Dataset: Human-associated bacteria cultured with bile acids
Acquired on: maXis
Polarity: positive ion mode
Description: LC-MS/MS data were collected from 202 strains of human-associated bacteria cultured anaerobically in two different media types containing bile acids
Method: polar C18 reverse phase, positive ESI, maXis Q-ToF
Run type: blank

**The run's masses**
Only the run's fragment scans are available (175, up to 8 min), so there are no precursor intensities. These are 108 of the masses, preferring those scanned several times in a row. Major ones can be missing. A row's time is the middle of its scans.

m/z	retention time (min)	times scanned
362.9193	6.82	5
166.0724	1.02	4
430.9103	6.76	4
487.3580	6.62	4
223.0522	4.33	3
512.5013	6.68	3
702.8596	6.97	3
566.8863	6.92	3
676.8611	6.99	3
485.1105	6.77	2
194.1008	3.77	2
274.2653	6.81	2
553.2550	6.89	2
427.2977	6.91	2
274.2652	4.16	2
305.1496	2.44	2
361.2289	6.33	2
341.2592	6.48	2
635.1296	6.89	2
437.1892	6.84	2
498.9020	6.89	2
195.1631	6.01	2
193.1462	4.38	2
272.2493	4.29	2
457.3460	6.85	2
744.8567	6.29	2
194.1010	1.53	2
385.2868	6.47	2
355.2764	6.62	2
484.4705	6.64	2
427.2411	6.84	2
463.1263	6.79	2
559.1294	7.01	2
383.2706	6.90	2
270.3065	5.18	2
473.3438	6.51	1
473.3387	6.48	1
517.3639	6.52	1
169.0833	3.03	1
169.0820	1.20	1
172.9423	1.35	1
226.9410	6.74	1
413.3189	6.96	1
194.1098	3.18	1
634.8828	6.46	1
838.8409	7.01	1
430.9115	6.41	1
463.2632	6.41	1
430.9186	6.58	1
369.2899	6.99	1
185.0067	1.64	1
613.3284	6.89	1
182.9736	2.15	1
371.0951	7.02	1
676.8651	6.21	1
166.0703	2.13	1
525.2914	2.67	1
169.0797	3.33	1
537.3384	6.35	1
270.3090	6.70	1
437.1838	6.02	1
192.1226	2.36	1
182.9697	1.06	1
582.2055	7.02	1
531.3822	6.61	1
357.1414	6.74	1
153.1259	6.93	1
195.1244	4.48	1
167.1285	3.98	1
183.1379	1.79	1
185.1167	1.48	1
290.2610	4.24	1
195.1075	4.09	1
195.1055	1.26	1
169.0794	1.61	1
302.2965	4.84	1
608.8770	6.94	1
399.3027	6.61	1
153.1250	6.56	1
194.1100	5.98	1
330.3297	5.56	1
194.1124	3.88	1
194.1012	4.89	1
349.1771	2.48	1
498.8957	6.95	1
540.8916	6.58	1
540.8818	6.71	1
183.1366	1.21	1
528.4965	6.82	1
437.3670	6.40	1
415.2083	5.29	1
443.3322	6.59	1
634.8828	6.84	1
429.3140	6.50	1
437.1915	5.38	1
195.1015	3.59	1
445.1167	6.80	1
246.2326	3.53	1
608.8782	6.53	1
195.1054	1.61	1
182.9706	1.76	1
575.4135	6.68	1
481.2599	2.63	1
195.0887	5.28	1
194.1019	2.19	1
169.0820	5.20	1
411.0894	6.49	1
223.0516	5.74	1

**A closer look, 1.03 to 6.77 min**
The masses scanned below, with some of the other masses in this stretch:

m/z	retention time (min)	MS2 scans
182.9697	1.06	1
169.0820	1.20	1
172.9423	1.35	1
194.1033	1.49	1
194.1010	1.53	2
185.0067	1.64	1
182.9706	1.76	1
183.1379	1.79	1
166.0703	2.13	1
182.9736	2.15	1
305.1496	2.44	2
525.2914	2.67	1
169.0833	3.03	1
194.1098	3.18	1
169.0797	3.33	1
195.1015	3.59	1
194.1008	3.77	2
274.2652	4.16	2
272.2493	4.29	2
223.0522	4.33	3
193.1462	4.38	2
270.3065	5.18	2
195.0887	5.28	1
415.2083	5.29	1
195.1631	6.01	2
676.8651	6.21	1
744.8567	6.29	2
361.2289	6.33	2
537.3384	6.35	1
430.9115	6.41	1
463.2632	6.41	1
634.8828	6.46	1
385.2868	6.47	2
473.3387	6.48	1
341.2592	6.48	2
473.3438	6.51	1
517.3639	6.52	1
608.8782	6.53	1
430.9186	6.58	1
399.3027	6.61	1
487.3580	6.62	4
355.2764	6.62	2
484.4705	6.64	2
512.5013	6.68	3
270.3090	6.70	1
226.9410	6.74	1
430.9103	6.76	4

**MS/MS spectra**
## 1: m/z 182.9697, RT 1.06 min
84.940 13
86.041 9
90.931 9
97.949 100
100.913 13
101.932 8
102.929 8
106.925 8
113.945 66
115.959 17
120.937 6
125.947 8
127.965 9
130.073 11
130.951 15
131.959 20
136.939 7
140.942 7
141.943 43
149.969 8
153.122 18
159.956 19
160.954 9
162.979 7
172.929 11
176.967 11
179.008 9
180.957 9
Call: Likely inorganic or metal-containing ion. Estimated probability 0.65.

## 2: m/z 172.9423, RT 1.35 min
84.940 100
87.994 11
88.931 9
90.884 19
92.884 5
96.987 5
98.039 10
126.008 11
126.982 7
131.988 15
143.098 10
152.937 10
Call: Likely inorganic or metal-containing ion. Estimated probability 0.65.

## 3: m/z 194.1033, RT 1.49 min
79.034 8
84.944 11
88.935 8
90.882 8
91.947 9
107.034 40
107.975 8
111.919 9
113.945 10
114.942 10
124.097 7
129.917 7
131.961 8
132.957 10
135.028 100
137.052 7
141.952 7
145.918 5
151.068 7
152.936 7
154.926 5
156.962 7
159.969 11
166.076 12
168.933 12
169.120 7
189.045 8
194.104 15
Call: Ion formula probably C8H12N5O+. A better scan would help confirm this. Some main peaks are unassigned, so the spectrum may be mixed.

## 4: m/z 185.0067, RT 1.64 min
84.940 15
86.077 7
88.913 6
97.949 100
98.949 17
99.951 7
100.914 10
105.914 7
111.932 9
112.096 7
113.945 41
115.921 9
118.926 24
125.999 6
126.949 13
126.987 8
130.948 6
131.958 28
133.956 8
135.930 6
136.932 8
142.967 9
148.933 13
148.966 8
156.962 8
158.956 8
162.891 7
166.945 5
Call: Likely inorganic or metal-containing ion. Estimated probability 0.65.

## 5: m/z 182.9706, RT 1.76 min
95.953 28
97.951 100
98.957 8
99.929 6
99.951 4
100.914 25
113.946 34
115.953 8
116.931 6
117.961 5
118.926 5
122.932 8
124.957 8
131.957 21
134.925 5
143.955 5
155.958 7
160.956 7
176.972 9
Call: Likely inorganic or metal-containing ion. Estimated probability 0.65.

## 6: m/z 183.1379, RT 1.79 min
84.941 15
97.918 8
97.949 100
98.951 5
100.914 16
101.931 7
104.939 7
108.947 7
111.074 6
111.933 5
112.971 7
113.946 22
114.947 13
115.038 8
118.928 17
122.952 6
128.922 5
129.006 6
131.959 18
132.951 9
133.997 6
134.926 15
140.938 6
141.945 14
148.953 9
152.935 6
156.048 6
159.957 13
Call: Ion formula probably C11H19O2+. Some main peaks are unassigned, so the spectrum may be mixed.

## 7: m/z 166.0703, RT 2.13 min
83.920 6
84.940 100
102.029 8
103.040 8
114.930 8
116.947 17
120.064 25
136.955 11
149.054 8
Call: Losses from the precursor: CH2O2 to 120.064. No confident formula. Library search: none.

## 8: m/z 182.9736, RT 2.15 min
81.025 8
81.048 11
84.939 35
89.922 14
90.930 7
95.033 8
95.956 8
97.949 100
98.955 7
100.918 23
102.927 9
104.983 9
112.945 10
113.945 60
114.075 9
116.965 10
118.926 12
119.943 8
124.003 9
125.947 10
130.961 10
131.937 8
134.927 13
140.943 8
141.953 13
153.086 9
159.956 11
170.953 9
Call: Likely inorganic or metal-containing ion. Estimated probability 0.65.

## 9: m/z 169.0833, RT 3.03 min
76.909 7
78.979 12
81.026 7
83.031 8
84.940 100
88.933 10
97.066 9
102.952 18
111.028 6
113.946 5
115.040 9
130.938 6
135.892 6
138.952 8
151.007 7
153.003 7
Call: No confident formula. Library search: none.

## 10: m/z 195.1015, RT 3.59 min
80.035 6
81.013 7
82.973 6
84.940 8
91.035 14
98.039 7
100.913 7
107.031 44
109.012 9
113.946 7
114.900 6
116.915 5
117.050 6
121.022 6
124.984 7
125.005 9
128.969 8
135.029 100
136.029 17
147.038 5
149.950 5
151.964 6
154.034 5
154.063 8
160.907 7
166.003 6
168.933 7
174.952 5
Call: Ion formula probably C11H15O3+. A better scan would help confirm this. Some main peaks are unassigned, so the spectrum may be mixed.

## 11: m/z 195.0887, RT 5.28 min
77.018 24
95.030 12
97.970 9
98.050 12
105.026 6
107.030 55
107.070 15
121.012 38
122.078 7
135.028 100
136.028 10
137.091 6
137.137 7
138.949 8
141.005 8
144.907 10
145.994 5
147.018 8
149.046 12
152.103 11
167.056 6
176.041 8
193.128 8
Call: Losses from the precursor: C2H6O to 149.046. No confident formula. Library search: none.

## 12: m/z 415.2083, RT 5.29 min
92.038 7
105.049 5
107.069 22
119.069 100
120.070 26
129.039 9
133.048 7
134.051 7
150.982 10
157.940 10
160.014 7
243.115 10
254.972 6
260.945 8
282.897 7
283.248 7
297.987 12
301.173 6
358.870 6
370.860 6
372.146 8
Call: Ion formula probably C22H32NaO6+. A better scan would help confirm this. Estimated probability 0.71.

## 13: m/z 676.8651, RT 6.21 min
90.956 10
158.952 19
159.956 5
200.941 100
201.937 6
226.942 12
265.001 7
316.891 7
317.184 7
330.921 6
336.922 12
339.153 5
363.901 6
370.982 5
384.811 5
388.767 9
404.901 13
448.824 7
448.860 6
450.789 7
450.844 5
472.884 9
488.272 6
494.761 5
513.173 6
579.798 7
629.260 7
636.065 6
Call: Likely inorganic or metal-containing ion. Estimated probability 0.65.

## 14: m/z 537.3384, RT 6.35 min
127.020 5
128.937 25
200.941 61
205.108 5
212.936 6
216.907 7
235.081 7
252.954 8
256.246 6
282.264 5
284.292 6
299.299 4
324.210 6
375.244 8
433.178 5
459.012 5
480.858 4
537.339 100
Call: Ion formula probably C28H50NaO8+. A better scan would help confirm this.

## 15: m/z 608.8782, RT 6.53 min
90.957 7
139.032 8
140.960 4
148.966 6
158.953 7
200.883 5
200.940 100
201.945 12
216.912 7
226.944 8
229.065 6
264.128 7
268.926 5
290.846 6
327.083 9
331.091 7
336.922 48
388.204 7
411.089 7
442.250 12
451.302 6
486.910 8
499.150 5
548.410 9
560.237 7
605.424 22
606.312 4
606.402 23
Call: Likely inorganic or metal-containing ion. A better scan would help confirm this. Estimated probability 0.76.

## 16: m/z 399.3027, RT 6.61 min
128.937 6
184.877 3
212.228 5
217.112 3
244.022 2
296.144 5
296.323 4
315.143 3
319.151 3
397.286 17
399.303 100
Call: Ion formula probably C25H39N2O2+. A better scan would help confirm this.

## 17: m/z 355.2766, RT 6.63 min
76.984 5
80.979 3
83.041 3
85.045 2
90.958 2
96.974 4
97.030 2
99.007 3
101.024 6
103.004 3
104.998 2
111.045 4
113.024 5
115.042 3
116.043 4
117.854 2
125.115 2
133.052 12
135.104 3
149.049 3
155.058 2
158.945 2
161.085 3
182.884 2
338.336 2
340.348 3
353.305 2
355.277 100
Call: No confident formula. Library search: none.

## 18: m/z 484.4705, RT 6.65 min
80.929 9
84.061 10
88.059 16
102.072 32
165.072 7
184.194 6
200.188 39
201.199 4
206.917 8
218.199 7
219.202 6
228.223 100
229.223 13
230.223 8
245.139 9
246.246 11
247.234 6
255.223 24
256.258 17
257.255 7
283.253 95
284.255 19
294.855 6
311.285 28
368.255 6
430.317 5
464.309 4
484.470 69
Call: Ion formula probably C30H62NO3+. A better scan would help confirm this. Some main peaks are unassigned, so the spectrum may be mixed.

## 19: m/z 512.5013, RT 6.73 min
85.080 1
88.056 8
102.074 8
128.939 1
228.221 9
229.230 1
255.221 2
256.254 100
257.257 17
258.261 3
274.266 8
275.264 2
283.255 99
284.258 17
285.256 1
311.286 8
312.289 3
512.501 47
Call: Ion formula probably C32H66NO3+. A better scan would help confirm this. Some main peaks are unassigned, so the spectrum may be mixed.

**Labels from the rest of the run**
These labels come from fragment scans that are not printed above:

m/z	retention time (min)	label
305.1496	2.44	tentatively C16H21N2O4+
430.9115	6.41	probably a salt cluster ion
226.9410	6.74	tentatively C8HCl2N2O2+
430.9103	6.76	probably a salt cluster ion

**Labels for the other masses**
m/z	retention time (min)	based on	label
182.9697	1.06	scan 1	probably an inorganic or metal-containing ion
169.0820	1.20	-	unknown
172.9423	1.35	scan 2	probably an inorganic or metal-containing ion
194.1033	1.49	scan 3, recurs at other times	tentatively C8H12N5O+ (the spectrum may be mixed) (perhaps background, or a peak's tail)
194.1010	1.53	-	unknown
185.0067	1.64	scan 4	probably an inorganic or metal-containing ion
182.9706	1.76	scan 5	probably an inorganic or metal-containing ion
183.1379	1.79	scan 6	tentatively C11H19O2+ (the spectrum may be mixed)
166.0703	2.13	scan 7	unknown
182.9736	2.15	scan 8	probably an inorganic or metal-containing ion
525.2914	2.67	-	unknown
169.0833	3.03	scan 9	unknown
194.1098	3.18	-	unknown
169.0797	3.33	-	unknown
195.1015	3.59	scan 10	tentatively C11H15O3+ (the spectrum may be mixed)
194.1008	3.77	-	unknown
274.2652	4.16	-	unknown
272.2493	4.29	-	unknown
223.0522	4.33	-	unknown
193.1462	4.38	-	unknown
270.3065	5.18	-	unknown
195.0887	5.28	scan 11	unknown
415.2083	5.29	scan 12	tentatively C22H32NaO6+
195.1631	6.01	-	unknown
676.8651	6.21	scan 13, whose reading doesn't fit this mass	unknown
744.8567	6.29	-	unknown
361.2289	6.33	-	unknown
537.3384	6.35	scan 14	tentatively C28H50NaO8+
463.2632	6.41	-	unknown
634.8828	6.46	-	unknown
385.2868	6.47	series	probably a PEG-type polymer or detergent, one of a series with steps of C2H4O
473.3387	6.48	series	probably a PEG-type polymer or detergent, one of a series with steps of C2H4O
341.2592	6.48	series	probably a PEG-type polymer or detergent, one of a series with steps of C2H4O
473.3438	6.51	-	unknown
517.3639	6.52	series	probably a PEG-type polymer or detergent, one of a series with steps of C2H4O
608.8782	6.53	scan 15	probably an inorganic or metal-containing ion
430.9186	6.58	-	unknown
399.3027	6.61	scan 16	tentatively C25H39N2O2+
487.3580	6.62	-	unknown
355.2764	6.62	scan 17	unknown
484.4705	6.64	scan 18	tentatively C30H62NO3+ (the spectrum may be mixed)
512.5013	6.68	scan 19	tentatively C32H66NO3+ (the spectrum may be mixed)
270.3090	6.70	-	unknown